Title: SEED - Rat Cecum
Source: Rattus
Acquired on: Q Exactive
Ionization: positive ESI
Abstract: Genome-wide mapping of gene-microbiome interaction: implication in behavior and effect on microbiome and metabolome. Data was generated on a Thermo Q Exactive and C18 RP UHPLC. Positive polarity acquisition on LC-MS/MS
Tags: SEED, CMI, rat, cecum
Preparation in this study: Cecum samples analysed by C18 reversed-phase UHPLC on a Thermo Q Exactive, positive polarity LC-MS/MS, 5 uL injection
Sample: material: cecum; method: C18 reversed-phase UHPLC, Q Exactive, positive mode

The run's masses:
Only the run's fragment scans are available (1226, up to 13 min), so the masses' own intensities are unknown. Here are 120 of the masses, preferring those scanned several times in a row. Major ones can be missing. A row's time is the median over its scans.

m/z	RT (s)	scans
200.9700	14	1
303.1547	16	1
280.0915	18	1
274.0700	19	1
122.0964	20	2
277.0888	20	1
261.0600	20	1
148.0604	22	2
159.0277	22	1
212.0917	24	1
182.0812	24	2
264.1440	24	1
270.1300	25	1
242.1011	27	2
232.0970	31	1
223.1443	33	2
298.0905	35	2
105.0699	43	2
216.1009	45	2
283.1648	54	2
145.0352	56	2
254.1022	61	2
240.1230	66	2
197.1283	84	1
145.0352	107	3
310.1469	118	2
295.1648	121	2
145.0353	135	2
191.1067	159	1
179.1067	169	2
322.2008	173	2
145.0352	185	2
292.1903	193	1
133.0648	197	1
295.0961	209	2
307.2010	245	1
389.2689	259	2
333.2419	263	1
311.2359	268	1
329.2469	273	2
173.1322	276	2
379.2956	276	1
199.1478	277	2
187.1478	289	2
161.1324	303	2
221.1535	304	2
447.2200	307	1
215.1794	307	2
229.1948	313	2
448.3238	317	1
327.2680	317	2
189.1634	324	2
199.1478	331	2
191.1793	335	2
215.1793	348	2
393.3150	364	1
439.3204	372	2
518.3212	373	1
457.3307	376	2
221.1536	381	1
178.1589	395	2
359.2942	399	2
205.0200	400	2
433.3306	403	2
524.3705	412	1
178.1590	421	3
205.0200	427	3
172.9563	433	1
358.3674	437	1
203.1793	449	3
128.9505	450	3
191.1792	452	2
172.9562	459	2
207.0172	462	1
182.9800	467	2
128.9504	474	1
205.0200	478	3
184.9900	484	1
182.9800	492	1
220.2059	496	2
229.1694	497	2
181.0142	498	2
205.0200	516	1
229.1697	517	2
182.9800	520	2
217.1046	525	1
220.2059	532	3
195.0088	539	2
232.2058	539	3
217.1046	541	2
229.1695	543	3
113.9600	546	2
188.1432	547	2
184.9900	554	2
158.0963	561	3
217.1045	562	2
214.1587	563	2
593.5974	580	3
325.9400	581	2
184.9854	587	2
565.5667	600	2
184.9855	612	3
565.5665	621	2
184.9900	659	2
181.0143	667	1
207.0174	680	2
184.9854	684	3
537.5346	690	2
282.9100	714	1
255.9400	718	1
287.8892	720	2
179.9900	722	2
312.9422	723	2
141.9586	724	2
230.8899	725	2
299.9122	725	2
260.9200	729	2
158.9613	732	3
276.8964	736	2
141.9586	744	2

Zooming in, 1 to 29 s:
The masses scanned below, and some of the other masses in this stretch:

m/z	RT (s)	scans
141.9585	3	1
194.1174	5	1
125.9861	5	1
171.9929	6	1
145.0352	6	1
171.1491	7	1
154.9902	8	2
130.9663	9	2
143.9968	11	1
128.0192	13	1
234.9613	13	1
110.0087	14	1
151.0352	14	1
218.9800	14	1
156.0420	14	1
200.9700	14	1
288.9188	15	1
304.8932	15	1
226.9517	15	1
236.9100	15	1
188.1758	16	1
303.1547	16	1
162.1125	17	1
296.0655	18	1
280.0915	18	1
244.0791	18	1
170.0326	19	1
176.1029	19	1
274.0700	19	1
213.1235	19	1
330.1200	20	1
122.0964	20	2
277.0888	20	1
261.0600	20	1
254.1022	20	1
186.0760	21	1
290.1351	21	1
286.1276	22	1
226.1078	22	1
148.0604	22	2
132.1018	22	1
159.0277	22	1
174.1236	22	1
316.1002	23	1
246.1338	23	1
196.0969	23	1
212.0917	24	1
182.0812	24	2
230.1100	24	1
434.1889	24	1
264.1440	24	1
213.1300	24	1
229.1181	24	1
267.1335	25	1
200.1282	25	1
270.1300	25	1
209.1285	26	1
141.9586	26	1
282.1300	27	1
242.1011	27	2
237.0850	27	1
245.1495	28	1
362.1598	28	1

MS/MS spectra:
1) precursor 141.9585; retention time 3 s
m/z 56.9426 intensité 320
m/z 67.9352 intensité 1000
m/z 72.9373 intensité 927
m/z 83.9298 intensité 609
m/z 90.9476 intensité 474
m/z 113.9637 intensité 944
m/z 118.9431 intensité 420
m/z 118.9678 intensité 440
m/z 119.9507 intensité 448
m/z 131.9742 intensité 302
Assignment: Reads as inorganic or metal-containing ion.

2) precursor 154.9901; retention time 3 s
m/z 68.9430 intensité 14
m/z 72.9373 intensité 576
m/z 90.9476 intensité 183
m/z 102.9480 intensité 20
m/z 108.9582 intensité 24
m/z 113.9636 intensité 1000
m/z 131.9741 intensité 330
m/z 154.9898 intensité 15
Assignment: Reads as inorganic or metal-containing ion.

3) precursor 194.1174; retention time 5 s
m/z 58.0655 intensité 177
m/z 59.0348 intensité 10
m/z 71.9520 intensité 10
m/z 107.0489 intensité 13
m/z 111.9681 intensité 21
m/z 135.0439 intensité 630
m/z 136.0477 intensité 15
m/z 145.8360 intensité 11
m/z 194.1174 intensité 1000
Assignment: Tentatively (4-carboxyphenyl)methyl-trimethylazanium, C[N+](C)(C)Cc1ccc(C(=O)O)cc1 (C11H16NO2, [M]+).
Peaks:
- 58.0655: C3H8N+
- 135.0439: C8H7O2+ (loss of C3H9N)
- 194.1174: precursor
Ranked candidates for C11H16NO2 [M]+:
- (4-carboxyphenyl)methyl-trimethylazanium, C[N+](C)(C)Cc1ccc(C(=O)O)cc1: 0.58
- (3-carboxyphenyl)methyl-trimethylazanium, C[N+](C)(C)Cc1cccc(C(=O)O)c1: 0.06
- not listed: 0.36

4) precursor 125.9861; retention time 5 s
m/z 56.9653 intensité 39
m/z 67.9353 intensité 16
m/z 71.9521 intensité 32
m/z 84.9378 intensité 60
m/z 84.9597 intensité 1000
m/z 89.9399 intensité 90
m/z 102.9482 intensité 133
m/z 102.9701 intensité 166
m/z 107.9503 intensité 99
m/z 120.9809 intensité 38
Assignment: Reads as inorganic or metal-containing ion.

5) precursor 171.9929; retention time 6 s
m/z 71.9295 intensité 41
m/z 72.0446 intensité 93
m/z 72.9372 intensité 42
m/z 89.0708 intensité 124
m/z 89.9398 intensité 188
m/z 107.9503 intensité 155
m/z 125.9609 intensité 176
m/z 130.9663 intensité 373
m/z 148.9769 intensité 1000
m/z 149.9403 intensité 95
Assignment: Reads as inorganic or metal-containing ion.

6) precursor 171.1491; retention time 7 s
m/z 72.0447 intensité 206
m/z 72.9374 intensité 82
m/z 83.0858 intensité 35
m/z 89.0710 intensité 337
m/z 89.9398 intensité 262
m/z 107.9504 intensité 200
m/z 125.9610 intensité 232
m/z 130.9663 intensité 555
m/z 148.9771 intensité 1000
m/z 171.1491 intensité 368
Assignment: Best ion formula, uncertain: C9H19N2O+. Some main peaks are unassigned, so the spectrum may be mixed.

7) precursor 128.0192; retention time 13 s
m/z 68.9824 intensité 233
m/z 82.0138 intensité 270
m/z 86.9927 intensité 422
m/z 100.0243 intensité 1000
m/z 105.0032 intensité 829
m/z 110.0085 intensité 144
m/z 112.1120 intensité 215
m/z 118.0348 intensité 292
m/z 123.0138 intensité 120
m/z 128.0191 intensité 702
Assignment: Probably not a sample metabolite as such: magnesium adduct ion, MgC3H6NO3+.

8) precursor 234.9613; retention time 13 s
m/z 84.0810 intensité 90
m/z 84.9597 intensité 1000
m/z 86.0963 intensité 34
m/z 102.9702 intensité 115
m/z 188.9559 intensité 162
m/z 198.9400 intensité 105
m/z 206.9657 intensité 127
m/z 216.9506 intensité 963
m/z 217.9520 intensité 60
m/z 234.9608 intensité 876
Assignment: Reads as inorganic or metal-containing ion.

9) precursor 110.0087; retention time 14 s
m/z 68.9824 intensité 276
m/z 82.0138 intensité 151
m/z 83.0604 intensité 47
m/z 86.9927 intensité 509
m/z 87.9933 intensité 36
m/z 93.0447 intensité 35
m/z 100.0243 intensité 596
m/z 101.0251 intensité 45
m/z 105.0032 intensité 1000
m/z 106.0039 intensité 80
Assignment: Probably not a sample metabolite as such: magnesium adduct ion, MgC3H4NO2+.

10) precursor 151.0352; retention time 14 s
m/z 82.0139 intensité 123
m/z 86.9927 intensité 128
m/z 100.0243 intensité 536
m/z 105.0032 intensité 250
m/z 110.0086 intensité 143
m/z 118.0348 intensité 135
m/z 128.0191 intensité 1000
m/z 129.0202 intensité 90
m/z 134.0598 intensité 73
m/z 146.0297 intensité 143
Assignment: Probably not a sample metabolite as such: magnesium adduct ion, MgC5H7N2O2+.

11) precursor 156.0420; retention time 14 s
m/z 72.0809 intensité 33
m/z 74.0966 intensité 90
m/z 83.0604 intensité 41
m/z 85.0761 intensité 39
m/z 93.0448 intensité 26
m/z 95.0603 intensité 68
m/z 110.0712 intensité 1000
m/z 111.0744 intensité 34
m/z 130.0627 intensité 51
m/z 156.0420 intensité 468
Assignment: Reads as inorganic or metal-containing ion. This scan alone may not settle the call.

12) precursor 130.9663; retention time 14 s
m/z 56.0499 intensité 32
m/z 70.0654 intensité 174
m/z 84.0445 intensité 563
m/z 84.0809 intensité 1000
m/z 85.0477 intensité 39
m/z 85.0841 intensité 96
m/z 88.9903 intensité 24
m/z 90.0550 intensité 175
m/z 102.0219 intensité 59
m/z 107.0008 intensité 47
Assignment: Probably not a sample metabolite as such: iron adduct ion, FeC2H5NO2+. This scan alone may not settle the call.

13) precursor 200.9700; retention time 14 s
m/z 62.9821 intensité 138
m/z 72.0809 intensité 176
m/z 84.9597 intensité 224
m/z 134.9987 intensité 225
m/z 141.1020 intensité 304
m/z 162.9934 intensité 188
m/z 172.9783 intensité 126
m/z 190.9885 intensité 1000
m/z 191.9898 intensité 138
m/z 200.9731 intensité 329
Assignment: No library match. No formula scored well.

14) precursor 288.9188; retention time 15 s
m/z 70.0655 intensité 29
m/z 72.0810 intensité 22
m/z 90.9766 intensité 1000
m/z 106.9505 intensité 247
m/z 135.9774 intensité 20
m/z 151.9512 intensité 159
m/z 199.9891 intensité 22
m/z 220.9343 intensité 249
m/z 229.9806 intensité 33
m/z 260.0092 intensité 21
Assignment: Reads as inorganic or metal-containing ion.

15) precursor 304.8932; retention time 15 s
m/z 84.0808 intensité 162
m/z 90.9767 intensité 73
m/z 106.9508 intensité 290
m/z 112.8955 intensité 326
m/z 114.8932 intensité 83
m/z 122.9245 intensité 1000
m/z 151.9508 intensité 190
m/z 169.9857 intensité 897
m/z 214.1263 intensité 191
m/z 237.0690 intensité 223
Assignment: Reads as inorganic or metal-containing ion.

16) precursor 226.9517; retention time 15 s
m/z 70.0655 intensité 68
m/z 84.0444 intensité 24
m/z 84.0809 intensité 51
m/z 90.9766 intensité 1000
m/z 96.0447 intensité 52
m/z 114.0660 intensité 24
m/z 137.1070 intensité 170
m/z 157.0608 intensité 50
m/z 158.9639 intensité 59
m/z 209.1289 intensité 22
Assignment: Reads as salt cluster ion.

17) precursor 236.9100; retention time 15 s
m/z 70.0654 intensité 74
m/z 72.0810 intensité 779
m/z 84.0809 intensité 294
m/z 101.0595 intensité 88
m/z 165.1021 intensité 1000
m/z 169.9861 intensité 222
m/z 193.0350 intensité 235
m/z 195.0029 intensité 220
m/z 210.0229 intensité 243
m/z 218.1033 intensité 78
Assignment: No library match. No formula scored well.

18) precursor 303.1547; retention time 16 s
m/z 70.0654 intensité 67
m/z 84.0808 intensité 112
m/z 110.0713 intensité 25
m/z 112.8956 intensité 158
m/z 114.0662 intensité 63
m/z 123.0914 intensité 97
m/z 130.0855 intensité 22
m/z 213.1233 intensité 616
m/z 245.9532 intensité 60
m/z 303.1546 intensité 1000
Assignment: Best ion formula, uncertain: C13H23N2O6+. This ion alone may not settle the call.
Peaks:
- 70.0654: C4H8N+
- 84.0808: C5H10N+
- 123.0914: C7H11N2+
- 213.1233: C10H17N2O3+ (loss of C3H6O3)
- 303.1546: precursor

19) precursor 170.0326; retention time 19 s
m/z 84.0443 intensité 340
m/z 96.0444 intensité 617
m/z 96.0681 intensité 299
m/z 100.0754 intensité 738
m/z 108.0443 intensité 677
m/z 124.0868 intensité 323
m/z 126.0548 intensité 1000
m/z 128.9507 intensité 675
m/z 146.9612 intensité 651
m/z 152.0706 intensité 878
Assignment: Reads as inorganic or metal-containing ion. This scan alone may not settle the call.

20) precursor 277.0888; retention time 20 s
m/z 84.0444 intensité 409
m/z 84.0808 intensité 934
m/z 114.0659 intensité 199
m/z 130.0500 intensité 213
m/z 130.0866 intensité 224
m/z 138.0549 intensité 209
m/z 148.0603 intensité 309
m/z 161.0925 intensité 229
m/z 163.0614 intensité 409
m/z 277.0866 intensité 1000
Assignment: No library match. No formula scored well. Fragments with one fitting formula: 138.0549 C7H8NO2+, 114.0659 C4H8N3O+, 84.0808 C5H10N+, 84.0444 C4H6NO+. Often a marker: 84.0808 (lysine or pipecolate immonium), 84.0444 (glutamate or glutamine fragment); isomers are possible.

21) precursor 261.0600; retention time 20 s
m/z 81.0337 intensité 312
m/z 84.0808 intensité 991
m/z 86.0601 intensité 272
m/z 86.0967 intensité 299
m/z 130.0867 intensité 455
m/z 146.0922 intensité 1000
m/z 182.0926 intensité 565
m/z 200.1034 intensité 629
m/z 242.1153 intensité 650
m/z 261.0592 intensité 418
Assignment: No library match. No formula scored well. Fragments with one fitting formula: 86.0601 C4H8NO+, 81.0337 C5H5O+.

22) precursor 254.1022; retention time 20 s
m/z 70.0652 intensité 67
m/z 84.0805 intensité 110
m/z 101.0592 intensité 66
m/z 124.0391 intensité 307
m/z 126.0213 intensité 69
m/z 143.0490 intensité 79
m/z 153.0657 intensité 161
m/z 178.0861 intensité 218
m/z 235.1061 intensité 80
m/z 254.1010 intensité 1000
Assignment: Ion C12H16NO5+, likely [M+H]+ of C12H15NO5; structure open. This scan alone may not settle the call.
Peaks:
- 70.0652: C4H8N+
- 84.0805: C5H10N+
- 101.0592: C5H9O2+
- 124.0391: C6H6NO2+
- 143.0490: C10H7O+
- 178.0861: C10H12NO2+ (loss of C2H4O3)
- 254.1010: precursor

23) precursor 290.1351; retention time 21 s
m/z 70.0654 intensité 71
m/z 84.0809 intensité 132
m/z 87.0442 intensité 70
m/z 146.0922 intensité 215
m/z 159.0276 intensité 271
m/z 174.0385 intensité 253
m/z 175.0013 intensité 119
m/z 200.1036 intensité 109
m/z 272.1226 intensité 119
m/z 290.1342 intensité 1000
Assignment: Best ion formula, uncertain: C11H20N3O6+. This scan alone may not settle the call.
Peaks:
- 70.0654: C4H8N+
- 84.0809: C5H10N+
- 87.0442: C4H7O2+
- 146.0922: C5H12N3O2+
- 159.0276: C4H5N3O4+•
- 200.1036: C8H14N3O3+ (loss of C3H6O3)
- 290.1342: precursor

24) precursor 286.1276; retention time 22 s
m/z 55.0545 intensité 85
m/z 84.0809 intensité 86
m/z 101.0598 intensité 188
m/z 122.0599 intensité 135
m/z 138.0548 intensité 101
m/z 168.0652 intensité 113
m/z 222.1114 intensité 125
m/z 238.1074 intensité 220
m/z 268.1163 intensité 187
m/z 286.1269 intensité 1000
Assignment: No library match. No formula scored well. Neutral losses: H2O to 268.1163, CH2O2 + H2O to 222.1114. Fragments with one fitting formula: 168.0652 C8H10NO3+, 138.0548 C7H8NO2+, 122.0599 C7H8NO+, 101.0598 C5H9O2+, 84.0809 C5H10N+, 55.0545 C4H7+. Often a marker: 84.0809 (lysine or pipecolate immonium); isomers are possible.

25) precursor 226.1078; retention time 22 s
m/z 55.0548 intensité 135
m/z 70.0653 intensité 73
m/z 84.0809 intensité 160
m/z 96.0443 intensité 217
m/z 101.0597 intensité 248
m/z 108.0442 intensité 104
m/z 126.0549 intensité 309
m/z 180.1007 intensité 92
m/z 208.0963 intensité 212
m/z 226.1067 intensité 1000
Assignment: Ion C11H16NO4+, likely [M+H]+ of C11H15NO4; structure open.
Peaks:
- 55.0548: C4H7+
- 70.0653: C4H8N+
- 84.0809: C5H10N+
- 96.0443: C5H6NO+
- 101.0597: C5H9O2+
- 108.0442: C6H6NO+
- 126.0549: C6H8NO2+
- 208.0963: C11H14NO3+ (loss of H2O)
- 226.1067: precursor

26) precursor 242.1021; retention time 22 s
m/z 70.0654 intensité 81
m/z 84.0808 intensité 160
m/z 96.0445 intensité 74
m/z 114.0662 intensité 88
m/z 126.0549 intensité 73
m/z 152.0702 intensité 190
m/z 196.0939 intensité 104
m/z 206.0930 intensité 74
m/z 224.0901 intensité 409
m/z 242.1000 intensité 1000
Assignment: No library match. No formula scored well. Neutral losses: C6H10O4 to 96.0445. Fragments with one fitting formula: 126.0549 C6H8NO2+, 114.0662 C4H8N3O+, 96.0445 C5H6NO+, 84.0808 C5H10N+, 70.0654 C4H8N+. Often a marker: 84.0808 (lysine or pipecolate immonium), 70.0654 (proline immonium); isomers are possible.

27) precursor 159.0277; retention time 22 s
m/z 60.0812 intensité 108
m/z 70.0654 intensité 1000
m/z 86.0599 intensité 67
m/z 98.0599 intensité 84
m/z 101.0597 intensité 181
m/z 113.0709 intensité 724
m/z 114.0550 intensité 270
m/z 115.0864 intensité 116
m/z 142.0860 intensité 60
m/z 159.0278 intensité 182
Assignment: The ion is C5H4N4NaO+. Possibly formed in the source. Some main peaks are unassigned, so the spectrum may be mixed.

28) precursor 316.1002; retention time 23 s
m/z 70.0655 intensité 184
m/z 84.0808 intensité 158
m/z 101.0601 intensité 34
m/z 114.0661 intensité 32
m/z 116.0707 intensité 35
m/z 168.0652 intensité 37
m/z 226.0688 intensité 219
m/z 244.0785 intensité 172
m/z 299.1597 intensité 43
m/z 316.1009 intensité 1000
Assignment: Likely N-Acetylmuramic Acid, CC(=O)NC1C(O)OC(CO)C(O)C1OC(C)C(=O)O (C11H19NO8, [M+Na]+).
Peaks:
- 70.0655: C4H8N+
- 84.0808: C5H10N+
- 101.0601: C5H9O2+
- 116.0707: C5H10NO2+
- 168.0652: C8H10NO3+
- 226.0688: C8H13NNaO5+ (loss of C3H6O3)
- 244.0785: C8H15NNaO6+ (loss of C3H4O2)
- 316.1009: precursor
Ranked candidates for C11H19NO8 [M+Na]+:
- N-Acetylmuramic Acid, CC(=O)NC1C(O)OC(CO)C(O)C1OC(C)C(=O)O: 0.86
- not listed: 0.14

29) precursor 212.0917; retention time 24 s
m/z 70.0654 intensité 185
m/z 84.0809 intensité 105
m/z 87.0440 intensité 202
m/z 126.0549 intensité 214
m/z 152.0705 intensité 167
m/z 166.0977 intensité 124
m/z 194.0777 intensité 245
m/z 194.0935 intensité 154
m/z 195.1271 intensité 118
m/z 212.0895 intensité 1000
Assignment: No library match. No formula scored well. Neutral losses: C2H4O2 to 152.0705. Fragments with one fitting formula: 152.0705 C8H10NO2+, 126.0549 C6H8NO2+, 87.0440 C4H7O2+, 84.0809 C5H10N+, 70.0654 C4H8N+. Often a marker: 84.0809 (lysine or pipecolate immonium), 70.0654 (proline immonium); isomers are possible.

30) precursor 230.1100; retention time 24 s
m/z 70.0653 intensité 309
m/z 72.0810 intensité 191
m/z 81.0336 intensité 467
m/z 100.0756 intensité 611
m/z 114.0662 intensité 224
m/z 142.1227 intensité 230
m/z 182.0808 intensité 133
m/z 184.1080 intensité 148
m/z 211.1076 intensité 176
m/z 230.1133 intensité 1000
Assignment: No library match. No formula scored well. Fragments with one fitting formula: 100.0756 C5H10NO+, 72.0810 C4H10N+, 70.0653 C4H8N+. Often a marker: 70.0653 (proline immonium); isomers are possible.

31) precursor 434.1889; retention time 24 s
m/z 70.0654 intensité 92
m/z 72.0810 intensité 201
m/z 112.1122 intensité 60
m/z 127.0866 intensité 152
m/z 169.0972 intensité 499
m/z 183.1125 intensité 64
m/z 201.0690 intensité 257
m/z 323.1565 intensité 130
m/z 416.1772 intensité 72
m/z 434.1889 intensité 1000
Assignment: Ion C17H32N5O4S2+, likely [M+H]+ of C17H31N5O4S2; structure open. Likely class: Carboxylic acids and derivatives.
Peaks:
- 70.0654: C4H8N+
- 72.0810: C4H10N+
- 112.1122: C7H14N+
- 127.0866: C6H11N2O+
- 169.0972: C8H13N2O2+
- 183.1125: C9H15N2O2+
- 323.1565: C12H27N4O2S2+
- 416.1772: C17H30N5O3S2+ (loss of H2O)
- 434.1889: precursor

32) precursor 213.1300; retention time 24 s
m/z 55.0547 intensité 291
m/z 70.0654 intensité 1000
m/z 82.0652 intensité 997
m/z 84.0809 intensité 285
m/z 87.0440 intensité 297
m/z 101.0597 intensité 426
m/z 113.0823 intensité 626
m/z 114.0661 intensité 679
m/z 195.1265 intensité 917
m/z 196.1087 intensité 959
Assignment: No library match. No formula scored well. Fragments with one fitting formula: 55.0547 C4H7+.

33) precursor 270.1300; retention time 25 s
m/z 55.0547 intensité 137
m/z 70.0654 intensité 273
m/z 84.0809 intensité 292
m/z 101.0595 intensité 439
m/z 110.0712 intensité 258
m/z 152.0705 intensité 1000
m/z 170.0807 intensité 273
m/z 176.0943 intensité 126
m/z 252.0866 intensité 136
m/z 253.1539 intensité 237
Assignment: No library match. No formula scored well. Fragments with one fitting formula: 101.0595 C5H9O2+, 84.0809 C5H10N+, 70.0654 C4H8N+, 55.0547 C4H7+. Often a marker: 84.0809 (lysine or pipecolate immonium), 70.0654 (proline immonium); isomers are possible.

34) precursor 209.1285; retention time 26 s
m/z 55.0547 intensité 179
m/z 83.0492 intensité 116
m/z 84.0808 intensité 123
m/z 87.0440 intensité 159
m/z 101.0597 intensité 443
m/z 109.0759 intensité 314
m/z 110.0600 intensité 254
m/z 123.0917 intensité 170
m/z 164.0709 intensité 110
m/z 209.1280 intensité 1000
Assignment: Best ion formula, uncertain: C11H17N2O2+.
Peaks:
- 55.0547: C4H7+
- 83.0492: C5H7O+
- 84.0808: C5H10N+
- 87.0440: C4H7O2+
- 101.0597: C5H9O2+
- 109.0759: C6H9N2+
- 110.0600: C6H8NO+ (loss of C5H9NO)
- 123.0917: C7H11N2+ (loss of C4H6O2)
- 164.0709: C9H10NO2+ (loss of C2H7N)
- 209.1280: precursor

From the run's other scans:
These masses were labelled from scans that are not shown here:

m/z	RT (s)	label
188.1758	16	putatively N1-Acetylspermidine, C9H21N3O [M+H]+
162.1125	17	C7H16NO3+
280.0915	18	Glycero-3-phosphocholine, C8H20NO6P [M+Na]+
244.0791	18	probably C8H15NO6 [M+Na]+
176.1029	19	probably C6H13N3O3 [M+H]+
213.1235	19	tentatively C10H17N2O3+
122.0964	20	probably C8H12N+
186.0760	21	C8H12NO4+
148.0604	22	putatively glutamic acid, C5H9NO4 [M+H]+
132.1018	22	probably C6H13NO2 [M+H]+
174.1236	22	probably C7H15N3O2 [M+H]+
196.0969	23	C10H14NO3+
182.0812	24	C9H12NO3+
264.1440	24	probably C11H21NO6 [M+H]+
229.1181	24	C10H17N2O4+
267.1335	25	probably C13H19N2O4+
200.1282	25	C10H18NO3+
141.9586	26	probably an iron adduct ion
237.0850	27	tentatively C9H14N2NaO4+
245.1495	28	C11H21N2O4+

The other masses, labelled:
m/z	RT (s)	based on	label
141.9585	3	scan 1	probably an inorganic or metal-containing ion
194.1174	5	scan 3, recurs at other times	tentatively (4-carboxyphenyl)methyl-trimethylazanium, C11H16NO2 [M]+, usually a lab contaminant (perhaps background, or a peak's tail)
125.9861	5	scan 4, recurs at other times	probably an inorganic or metal-containing ion (perhaps background, or a peak's tail)
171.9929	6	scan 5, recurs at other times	probably an inorganic or metal-containing ion (perhaps background, or a peak's tail)
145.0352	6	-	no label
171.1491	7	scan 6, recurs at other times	tentatively C9H19N2O+ (the spectrum may be mixed) (perhaps background, or a peak's tail)
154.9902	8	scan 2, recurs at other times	probably an inorganic or metal-containing ion (perhaps background, or a peak's tail)
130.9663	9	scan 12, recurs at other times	probably an iron adduct ion (perhaps background, or a peak's tail)
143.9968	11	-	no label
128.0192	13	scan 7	probably a magnesium adduct ion
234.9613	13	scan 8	probably an inorganic or metal-containing ion
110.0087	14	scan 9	probably a magnesium adduct ion
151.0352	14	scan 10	probably a magnesium adduct ion
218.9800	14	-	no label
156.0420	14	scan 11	probably an inorganic or metal-containing ion
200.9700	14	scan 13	no label
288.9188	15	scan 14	probably an inorganic or metal-containing ion
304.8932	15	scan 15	probably an inorganic or metal-containing ion
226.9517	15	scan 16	probably a salt cluster ion
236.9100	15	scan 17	no label
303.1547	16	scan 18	tentatively C13H23N2O6+
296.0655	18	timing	probably [M+K]+ of the molecule that gives 280.0915 (Glycero-3-phosphocholine)
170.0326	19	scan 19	probably an inorganic or metal-containing ion
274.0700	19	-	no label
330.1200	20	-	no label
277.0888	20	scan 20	no label
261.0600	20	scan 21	no label
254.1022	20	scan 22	probably C12H15NO5 [M+H]+
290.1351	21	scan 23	tentatively C11H20N3O6+
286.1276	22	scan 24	no label
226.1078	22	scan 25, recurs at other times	probably C11H15NO4 [M+H]+ (perhaps background, or a peak's tail)
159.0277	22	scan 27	probably C5H4N4NaO+ (the spectrum may be mixed)
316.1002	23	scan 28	likely N-Acetylmuramic Acid, C11H19NO8 [M+Na]+
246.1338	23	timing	probably [M+H-H2O]+ of the molecule that gives 264.1440 (C11H21NO6)
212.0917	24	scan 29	no label
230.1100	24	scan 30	no label
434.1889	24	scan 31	probably C17H31N5O4S2 [M+H]+
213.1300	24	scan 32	no label
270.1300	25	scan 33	no label
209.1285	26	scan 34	tentatively C11H17N2O2+
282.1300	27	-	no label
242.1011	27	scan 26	no label
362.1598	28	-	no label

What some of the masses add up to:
- At 18 s, 2 masses probably come from one molecule, Glycero-3-phosphocholine (C8H20NO6P): 280.0915 [M+Na]+ and 296.0655 [M+K]+.
- At 24 s, 2 masses probably come from one molecule, C11H21NO6: 264.1440 [M+H]+ and 246.1338 [M+H-H2O]+.